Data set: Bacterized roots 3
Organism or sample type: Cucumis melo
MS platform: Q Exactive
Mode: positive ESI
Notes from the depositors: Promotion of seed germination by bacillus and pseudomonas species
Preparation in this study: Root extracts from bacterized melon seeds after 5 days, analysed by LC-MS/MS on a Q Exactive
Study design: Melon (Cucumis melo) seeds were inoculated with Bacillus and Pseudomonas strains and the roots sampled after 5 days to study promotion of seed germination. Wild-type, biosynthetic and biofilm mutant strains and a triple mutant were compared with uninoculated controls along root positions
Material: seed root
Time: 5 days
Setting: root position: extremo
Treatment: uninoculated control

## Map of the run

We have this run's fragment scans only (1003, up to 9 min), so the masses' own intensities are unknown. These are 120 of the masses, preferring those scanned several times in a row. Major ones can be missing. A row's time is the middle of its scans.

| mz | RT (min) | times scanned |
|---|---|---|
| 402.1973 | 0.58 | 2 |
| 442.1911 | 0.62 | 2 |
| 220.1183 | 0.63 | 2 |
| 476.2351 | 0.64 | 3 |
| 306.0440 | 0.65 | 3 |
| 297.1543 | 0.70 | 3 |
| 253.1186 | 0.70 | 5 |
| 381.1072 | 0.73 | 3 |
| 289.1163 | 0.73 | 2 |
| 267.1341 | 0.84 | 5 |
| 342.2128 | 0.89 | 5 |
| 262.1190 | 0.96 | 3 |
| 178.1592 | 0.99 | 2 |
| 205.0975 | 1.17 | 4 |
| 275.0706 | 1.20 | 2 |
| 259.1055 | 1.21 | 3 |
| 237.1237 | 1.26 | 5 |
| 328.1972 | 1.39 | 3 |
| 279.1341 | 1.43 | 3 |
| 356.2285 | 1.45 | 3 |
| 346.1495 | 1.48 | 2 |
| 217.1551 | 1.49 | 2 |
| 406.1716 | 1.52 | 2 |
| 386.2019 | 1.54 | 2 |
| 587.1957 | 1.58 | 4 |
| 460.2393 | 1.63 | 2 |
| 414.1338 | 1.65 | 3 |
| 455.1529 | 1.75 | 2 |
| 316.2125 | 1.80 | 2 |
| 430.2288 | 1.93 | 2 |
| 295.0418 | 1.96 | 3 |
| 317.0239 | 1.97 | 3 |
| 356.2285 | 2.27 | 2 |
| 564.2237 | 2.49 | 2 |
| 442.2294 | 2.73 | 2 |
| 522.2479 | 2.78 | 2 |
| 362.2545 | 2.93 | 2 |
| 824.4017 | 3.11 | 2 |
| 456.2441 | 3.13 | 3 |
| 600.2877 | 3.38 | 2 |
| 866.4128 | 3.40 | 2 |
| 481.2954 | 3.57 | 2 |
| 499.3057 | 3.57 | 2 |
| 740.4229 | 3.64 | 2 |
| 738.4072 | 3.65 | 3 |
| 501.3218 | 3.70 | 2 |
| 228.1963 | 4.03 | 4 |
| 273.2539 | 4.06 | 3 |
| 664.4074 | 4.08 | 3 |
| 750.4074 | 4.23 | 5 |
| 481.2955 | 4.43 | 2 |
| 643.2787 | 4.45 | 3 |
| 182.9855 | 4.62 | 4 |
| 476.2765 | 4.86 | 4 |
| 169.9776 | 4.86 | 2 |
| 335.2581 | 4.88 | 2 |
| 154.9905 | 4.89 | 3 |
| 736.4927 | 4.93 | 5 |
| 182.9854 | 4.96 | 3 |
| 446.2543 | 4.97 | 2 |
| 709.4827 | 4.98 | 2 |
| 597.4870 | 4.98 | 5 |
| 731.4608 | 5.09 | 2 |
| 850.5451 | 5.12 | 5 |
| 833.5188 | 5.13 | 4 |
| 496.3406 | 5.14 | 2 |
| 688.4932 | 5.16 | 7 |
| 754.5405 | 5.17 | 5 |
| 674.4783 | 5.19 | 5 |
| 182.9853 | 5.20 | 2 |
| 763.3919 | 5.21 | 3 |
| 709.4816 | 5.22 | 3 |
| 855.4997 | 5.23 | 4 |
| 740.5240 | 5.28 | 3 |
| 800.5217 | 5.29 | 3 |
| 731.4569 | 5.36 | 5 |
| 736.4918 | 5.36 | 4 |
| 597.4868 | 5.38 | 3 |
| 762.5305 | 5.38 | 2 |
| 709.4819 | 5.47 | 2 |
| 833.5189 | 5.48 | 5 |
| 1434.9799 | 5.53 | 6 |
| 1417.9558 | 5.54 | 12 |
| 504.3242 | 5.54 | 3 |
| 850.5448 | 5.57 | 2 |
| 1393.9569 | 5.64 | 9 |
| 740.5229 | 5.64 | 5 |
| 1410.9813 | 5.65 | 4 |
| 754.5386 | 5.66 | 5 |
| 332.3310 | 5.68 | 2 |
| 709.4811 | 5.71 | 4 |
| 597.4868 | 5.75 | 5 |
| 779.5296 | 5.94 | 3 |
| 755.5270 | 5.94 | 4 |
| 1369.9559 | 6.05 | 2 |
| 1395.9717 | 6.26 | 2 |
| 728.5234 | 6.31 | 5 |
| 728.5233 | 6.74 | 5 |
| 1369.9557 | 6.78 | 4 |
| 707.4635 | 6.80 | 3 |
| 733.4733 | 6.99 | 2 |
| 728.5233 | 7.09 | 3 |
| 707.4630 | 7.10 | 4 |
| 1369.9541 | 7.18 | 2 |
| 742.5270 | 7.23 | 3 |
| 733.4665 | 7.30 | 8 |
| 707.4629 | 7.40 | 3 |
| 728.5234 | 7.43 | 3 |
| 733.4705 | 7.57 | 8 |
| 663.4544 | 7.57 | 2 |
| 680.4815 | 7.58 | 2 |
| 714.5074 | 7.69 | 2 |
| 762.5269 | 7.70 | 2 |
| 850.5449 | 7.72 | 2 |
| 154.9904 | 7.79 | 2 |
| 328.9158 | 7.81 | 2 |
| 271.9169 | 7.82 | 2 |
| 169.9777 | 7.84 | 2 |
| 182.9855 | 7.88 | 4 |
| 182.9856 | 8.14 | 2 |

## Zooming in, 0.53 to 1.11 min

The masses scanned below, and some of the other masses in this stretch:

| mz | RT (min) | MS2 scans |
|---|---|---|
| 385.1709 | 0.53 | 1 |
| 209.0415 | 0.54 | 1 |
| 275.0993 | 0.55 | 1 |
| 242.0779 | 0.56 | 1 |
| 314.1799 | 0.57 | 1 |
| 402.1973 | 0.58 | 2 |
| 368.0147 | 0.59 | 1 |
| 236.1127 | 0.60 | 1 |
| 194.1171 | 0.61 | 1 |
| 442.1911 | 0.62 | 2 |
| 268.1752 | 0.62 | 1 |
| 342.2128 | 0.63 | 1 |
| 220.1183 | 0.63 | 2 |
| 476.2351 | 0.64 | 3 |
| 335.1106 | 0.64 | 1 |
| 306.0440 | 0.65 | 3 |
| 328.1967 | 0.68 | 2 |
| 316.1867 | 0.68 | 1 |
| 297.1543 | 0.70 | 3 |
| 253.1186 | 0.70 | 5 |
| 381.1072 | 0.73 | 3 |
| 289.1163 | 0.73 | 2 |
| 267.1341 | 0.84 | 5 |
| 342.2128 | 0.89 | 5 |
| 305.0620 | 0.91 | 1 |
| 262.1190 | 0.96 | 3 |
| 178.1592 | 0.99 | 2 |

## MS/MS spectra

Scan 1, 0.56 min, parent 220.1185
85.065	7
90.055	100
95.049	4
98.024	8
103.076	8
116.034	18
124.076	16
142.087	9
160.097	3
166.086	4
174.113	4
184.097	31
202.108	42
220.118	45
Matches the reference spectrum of pantothenic acid. Formula C9H17NO5, ion [M+H]+, structure CC(C)(CO)C(O)C(=O)NCCC(=O)O. Belongs to Organooxygen compounds.
Annotated peaks: 220.118 C9H18NO5+ precursor; 202.108 C9H16NO4+ (loss of H2O); 184.097 C9H14NO3+ (loss of 2 H2O); 174.113 C8H16NO3+ (loss of CH2O2); 166.086 C9H12NO2+ (loss of 3 H2O); 160.097 C7H14NO3+ (piece *CNC(=O)C(O)C(C)(C)CO); 142.087 C7H12NO2+ (loss of C2H6O3); 124.076 C7H10NO+; 116.034 C4H6NO3+ (piece *C(=O)NCCC(=O)O); 103.076 C5H11O2+ (piece *C(O)C(C)(C)CO); 98.024 C4H4NO2+; 95.049 C6H7O+; 90.055 C3H8NO2+ (loss of C6H10O3); 85.065 C5H9O+ (loss of C4H9NO4)

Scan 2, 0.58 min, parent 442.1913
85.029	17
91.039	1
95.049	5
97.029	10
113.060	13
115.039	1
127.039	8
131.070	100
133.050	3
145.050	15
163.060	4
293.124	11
Likely formula C17H28O12 ([M+NH4]+, ion C17H32NO12+).
Annotated peaks: 293.124 C12H21O8+ (loss of C5H11NO4); 163.060 C6H11O5+; 145.050 C6H9O4+; 131.070 C6H11O3+; 127.039 C6H7O3+; 113.060 C6H9O2+; 97.029 C5H5O2+; 95.049 C6H7O+; 85.029 C4H5O2+

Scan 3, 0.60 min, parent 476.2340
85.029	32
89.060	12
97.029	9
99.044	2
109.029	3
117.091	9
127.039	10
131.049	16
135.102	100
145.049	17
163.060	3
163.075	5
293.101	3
Ion C18H38NO13+; neutral C18H34O13, RDBE 2; structure open.
Annotated peaks: 163.075 C10H11O2+; 145.049 C6H9O4+; 135.102 C6H15O3+; 131.049 C9H7O+; 127.039 C6H7O3+; 117.091 C6H13O2+; 97.029 C5H5O2+; 89.060 C4H9O2+; 85.029 C4H5O2+

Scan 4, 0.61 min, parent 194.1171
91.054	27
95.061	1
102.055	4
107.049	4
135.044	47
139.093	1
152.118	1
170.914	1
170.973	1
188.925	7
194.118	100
The ion is C11H16NO2+.
Annotated peaks: 194.118 C11H16NO2+ precursor; 135.044 C8H7O2+ (loss of C3H9N); 107.049 C7H7O+ (loss of C4H9NO); 102.055 C4H8NO2+ (loss of C7H8); 91.054 C7H7+ (loss of C4H9NO2)
Chance of each structure for C11H16NO2 [M]+: benzyl-(carboxymethyl)-dimethylazanium, C[N+](C)(CC(=O)O)Cc1ccccc1: 0.06; (4-carboxyphenyl)methyl-trimethylazanium, C[N+](C)(C)Cc1ccc(C(=O)O)cc1: 0.04; none of these: 0.90

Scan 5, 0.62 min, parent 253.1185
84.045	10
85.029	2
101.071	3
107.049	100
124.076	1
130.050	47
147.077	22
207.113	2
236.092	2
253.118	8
Likely formula C12H16N2O4 ([M+H]+, ion C12H17N2O4+). Class: Carboxylic acids and derivatives.
Annotated peaks: 253.118 C12H17N2O4+ precursor; 147.077 C5H11N2O3+ (loss of C7H6O); 130.050 C5H8NO3+ (loss of C7H9NO); 107.049 C7H7O+ (loss of C5H10N2O3); 84.045 C4H6NO+ (loss of C8H11NO3)
Chance of each structure for C12H16N2O4 [M+H]+: NC(CCC(=O)NCc1ccc(O)cc1)C(=O)O: 0.42; NC(CCC(=O)NCc1ccccc1O)C(=O)O: 0.07; none of these: 0.51

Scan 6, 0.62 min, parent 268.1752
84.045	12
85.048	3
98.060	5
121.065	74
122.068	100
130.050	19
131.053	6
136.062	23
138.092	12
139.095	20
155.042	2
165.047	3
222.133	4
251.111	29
Low-mass fragments fit 136.062 C5H6N5+. Possible markers: 136.062 (protonated adenine). No confident formula. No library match.

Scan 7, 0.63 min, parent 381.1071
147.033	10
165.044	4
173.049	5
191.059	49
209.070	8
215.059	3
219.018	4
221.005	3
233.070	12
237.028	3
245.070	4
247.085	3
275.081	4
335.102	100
Likely metal adduct ion.

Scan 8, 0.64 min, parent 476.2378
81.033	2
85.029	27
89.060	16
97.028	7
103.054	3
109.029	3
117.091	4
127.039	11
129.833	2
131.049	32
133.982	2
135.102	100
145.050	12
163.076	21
Low-mass fragments fit 135.102 C6H15O3+, 127.039 C6H7O3+, 97.028 C5H5O2+, 89.060 C4H9O2+, 85.029 C4H5O2+. Possible markers: 89.060 (polyethylene glycol unit). Formula candidates: C22H35N3NaO7+ 0.41. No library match.

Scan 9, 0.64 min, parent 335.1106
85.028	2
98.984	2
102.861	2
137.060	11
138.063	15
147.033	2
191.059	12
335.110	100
Tentative composition C15H20NaO7+. This scan alone may not settle the call.

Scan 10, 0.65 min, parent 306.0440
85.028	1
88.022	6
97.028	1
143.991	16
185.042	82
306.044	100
Likely CN(C)C(=S)SC1OC(CO)C(O)C(O)C1O (C9H17NO5S2, [M+Na]+).
Annotated peaks: 306.044 C9H17NNaO5S2+ precursor; 143.991 C3H7NNaS2+ (loss of C6H10O5); 88.022 C3H6NS+
Chance of each structure for C9H17NO5S2 [M+Na]+: CN(C)C(=S)SC1OC(CO)C(O)C(O)C1O: 0.75; none of these: 0.25

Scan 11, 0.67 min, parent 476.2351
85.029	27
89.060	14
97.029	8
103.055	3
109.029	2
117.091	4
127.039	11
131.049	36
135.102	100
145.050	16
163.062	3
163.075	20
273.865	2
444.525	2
Low-mass fragments fit 135.102 C6H15O3+, 127.039 C6H7O3+, 97.029 C5H5O2+, 89.060 C4H9O2+, 85.029 C4H5O2+. No confident formula. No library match.

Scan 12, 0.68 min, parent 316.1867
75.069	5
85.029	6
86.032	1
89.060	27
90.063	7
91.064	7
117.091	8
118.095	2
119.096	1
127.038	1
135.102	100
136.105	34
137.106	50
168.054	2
Low-mass fragments fit 135.102 C6H15O3+, 117.091 C6H13O2+, 89.060 C4H9O2+, 85.029 C4H5O2+. Possible markers: 89.060 (polyethylene glycol unit). No confident formula. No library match.

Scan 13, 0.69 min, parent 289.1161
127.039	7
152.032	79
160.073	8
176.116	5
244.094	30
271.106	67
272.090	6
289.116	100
Likely formula C13H18N2O4 ([M+Na]+, ion C13H18N2NaO4+). Class: Carboxylic acids and derivatives.
Annotated peaks: 289.116 C13H18N2NaO4+ precursor; 272.090 C13H15NNaO4+ (loss of NH3); 271.106 C13H16N2NaO3+ (loss of H2O); 244.094 C12H15NNaO3+ (loss of CH3NO); 160.073 C8H11NNaO+ (loss of C5H7NO3); 152.032 C5H7NNaO3+ (loss of C8H11NO); 127.039 C6H7O3+ (loss of C7H11N2NaO)
Chance of each structure for C13H18N2O4 [M+Na]+: gamma-glutamyltyramine, NC(CCC(=O)NCCc1ccc(O)cc1)C(=O)O: 0.16; N5-(4-methoxybenzyl)glutamine, COc1ccc(CNC(=O)CCC(N)C(=O)O)cc1: 0.04; none of these: 0.80

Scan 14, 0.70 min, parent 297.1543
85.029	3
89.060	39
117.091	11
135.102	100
Tentative composition C12H25O8+.
Annotated peaks: 135.102 C6H15O3+ (loss of C6H10O5); 117.091 C6H13O2+ (loss of C6H12O6); 89.060 C4H9O2+

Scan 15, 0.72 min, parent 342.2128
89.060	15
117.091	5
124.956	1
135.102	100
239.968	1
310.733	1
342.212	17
Formula candidates: C14H32NO8+ 0.72. The first would be C14H28O8 as [M+NH4]+. Under C14H32NO8+: assigned product ions: 135.102 C6H15O3+, 117.091 C6H13O2+, 89.060 C4H9O2+. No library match.

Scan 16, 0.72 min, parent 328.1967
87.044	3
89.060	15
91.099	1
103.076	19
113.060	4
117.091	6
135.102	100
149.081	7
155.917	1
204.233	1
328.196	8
Tentative composition C13H30NO8+. This spectrum alone may not be enough to confirm it.
Annotated peaks: 328.196 C13H30NO8+ precursor; 149.081 C6H13O4+ (loss of C7H17NO4); 135.102 C6H15O3+ (loss of C7H15NO5); 117.091 C6H13O2+; 103.076 C5H11O2+; 89.060 C4H9O2+

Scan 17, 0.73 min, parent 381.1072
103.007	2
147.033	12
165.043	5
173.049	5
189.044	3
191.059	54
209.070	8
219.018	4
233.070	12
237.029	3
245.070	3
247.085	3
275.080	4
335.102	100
Likely metal adduct ion.

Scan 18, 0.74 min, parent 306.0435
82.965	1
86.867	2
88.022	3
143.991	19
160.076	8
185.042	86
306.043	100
Likely CN(C)C(=S)SC1OC(CO)C(O)C(O)C1O (C9H17NO5S2, [M+Na]+).
Annotated peaks: 306.043 C9H17NNaO5S2+ precursor; 143.991 C3H7NNaS2+ (loss of C6H10O5)
Chance of each structure for C9H17NO5S2 [M+Na]+: CN(C)C(=S)SC1OC(CO)C(O)C(O)C1O: 0.75; none of these: 0.25

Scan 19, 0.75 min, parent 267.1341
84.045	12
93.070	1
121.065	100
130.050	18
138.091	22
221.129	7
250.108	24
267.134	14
Likely gamma-glutamyltyramine, NC(CCC(=O)NCCc1ccc(O)cc1)C(=O)O (C13H18N2O4, [M+H]+).
Annotated peaks: 267.134 C13H19N2O4+ precursor; 250.108 C13H16NO4+ (loss of NH3); 221.129 C12H17N2O2+ (loss of CH2O2); 138.091 C8H12NO+ (piece *NCCc1ccc(O)cc1); 130.050 C5H8NO3+ (piece *C(=O)CCC(N)C(=O)O); 121.065 C8H9O+ (piece *CCc1ccc(O)cc1); 84.045 C4H6NO+ (loss of C9H13NO3)
Chance of each structure for C13H18N2O4 [M+H]+: gamma-glutamyltyramine, NC(CCC(=O)NCCc1ccc(O)cc1)C(=O)O: 0.72; NC(=O)CCC(NCCc1ccc(O)cc1)C(=O)O: 0.03; none of these: 0.25

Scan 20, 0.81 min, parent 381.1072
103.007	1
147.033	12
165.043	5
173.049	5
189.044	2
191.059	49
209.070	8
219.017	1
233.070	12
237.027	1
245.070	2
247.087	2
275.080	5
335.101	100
Likely metal adduct ion.

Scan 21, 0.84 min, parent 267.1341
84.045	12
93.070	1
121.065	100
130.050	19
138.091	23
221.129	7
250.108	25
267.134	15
Likely gamma-glutamyltyramine, NC(CCC(=O)NCCc1ccc(O)cc1)C(=O)O (C13H18N2O4, [M+H]+). Class: Carboxylic acids and derivatives.
Annotated peaks: 267.134 C13H19N2O4+ precursor; 250.108 C13H16NO4+ (loss of NH3); 221.129 C12H17N2O2+ (loss of CH2O2); 138.091 C8H12NO+ (piece *NCCc1ccc(O)cc1); 130.050 C5H8NO3+ (piece *C(=O)CCC(N)C(=O)O); 121.065 C8H9O+ (piece *CCc1ccc(O)cc1); 84.045 C4H6NO+ (loss of C9H13NO3)
Chance of each structure for C13H18N2O4 [M+H]+: gamma-glutamyltyramine, NC(CCC(=O)NCCc1ccc(O)cc1)C(=O)O: 0.72; NC(=O)CCC(NCCc1ccc(O)cc1)C(=O)O: 0.03; none of these: 0.25

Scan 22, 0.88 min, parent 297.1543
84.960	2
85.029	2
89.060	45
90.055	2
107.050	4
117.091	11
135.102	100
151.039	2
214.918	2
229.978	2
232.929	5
Tentative composition C12H25O8+.
Annotated peaks: 135.102 C6H15O3+ (loss of C6H10O5); 117.091 C6H13O2+ (loss of C6H12O6); 107.050 C7H7O+; 89.060 C4H9O2+

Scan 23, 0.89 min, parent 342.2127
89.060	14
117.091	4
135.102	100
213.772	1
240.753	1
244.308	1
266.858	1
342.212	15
Formula candidates: C14H32NO8+ 0.74. The first would be C14H28O8 as [M+NH4]+. Under C14H32NO8+: assigned product ions: 135.102 C6H15O3+, 89.060 C4H9O2+. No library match.

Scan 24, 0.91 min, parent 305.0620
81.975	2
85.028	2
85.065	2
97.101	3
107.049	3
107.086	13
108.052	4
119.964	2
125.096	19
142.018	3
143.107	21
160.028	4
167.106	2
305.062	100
Low-mass fragments fit 107.086 C8H11+, 107.049 C7H7O+, 97.101 C7H13+, 85.065 C5H9O+, 85.028 C4H5O2+. No confident formula. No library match.

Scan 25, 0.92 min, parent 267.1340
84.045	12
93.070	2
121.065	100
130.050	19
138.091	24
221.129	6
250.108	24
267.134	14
Likely gamma-glutamyltyramine, NC(CCC(=O)NCCc1ccc(O)cc1)C(=O)O (C13H18N2O4, [M+H]+). Class: Carboxylic acids and derivatives.
Annotated peaks: 267.134 C13H19N2O4+ precursor; 250.108 C13H16NO4+ (loss of NH3); 221.129 C12H17N2O2+ (loss of CH2O2); 138.091 C8H12NO+ (piece *NCCc1ccc(O)cc1); 130.050 C5H8NO3+ (piece *C(=O)CCC(N)C(=O)O); 121.065 C8H9O+ (piece *CCc1ccc(O)cc1); 84.045 C4H6NO+ (loss of C9H13NO3)
Chance of each structure for C13H18N2O4 [M+H]+: gamma-glutamyltyramine, NC(CCC(=O)NCCc1ccc(O)cc1)C(=O)O: 0.72; NC(=O)CCC(NCCc1ccc(O)cc1)C(=O)O: 0.03; none of these: 0.25

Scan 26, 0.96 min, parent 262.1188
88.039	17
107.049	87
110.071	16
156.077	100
Likely formula C13H15N3O3 ([M+H]+, ion C13H16N3O3+). Class: Carboxylic acids and derivatives.
Annotated peaks: 156.077 C6H10N3O2+ (loss of C7H6O); 110.071 C5H8N3+ (loss of C8H8O3); 107.049 C7H7O+ (loss of C6H9N3O2); 88.039 C3H6NO2+ (loss of C10H10N2O)

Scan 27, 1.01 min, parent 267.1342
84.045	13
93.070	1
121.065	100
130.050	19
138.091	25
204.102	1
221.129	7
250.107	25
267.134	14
Likely gamma-glutamyltyramine, NC(CCC(=O)NCCc1ccc(O)cc1)C(=O)O (C13H18N2O4, [M+H]+).
Annotated peaks: 267.134 C13H19N2O4+ precursor; 250.107 C13H16NO4+ (loss of NH3); 221.129 C12H17N2O2+ (loss of CH2O2); 138.091 C8H12NO+ (piece *NCCc1ccc(O)cc1); 130.050 C5H8NO3+ (piece *C(=O)CCC(N)C(=O)O); 121.065 C8H9O+ (piece *CCc1ccc(O)cc1); 84.045 C4H6NO+ (loss of C9H13NO3)
Chance of each structure for C13H18N2O4 [M+H]+: gamma-glutamyltyramine, NC(CCC(=O)NCCc1ccc(O)cc1)C(=O)O: 0.72; NC(=O)CCC(NCCc1ccc(O)cc1)C(=O)O: 0.03; none of these: 0.25

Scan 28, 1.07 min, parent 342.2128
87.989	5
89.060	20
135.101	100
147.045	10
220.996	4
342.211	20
Formula candidates: C14H32NO8+ 0.70. The first would be C14H28O8 as [M+NH4]+. Under C14H32NO8+: fragment formulas: 147.045 C9H7O2+, 135.101 C6H15O3+, 89.060 C4H9O2+. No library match.

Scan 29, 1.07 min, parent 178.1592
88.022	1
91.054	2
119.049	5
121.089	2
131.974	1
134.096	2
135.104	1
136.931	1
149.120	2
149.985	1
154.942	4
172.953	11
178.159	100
Tentative composition C12H20N+. This spectrum alone may not be enough to confirm it.

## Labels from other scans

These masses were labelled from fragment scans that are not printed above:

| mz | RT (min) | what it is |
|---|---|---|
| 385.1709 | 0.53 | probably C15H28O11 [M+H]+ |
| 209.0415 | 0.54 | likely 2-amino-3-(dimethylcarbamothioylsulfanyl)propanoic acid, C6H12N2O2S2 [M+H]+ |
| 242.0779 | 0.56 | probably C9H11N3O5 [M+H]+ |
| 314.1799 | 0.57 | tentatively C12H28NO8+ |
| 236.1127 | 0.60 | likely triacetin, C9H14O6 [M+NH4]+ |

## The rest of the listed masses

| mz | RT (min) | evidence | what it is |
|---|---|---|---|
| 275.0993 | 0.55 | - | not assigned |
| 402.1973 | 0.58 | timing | probably [M+NH4]+ of the molecule that gives 385.1709 (C15H28O11) |
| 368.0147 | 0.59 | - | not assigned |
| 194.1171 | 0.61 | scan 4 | C11H16NO2+ |
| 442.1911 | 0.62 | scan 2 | probably C17H28O12 [M+NH4]+ |
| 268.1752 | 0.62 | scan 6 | not assigned |
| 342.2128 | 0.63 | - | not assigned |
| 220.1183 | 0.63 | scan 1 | putatively pantothenic acid, C9H17NO5 [M+H]+ |
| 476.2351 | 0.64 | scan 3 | C18H38NO13+ |
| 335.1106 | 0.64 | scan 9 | tentatively C15H20NaO7+ |
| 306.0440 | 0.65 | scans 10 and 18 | likely CN(C)C(=S)SC1OC(CO)C(O)C(O)C1O, C9H17NO5S2 [M+Na]+ |
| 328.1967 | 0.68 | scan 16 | tentatively C13H30NO8+ |
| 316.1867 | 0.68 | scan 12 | not assigned |
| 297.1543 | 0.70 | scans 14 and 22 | tentatively C12H25O8+ |
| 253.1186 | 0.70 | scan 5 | probably C12H16N2O4 [M+H]+ |
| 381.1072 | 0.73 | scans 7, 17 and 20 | probably a metal adduct ion |
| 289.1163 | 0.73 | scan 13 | probably C13H18N2O4 [M+Na]+ |
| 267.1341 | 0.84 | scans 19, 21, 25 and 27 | likely gamma-glutamyltyramine, C13H18N2O4 [M+H]+ |
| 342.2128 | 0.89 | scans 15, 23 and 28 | not assigned |
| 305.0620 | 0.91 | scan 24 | not assigned |
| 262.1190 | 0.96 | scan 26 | probably C13H15N3O3 [M+H]+ |
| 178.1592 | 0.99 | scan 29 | tentatively C12H20N+ |

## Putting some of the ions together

- At 0.53 min, 2 masses probably come from one molecule, C15H28O11: 385.1709 [M+H]+ and 402.1973 [M+NH4]+.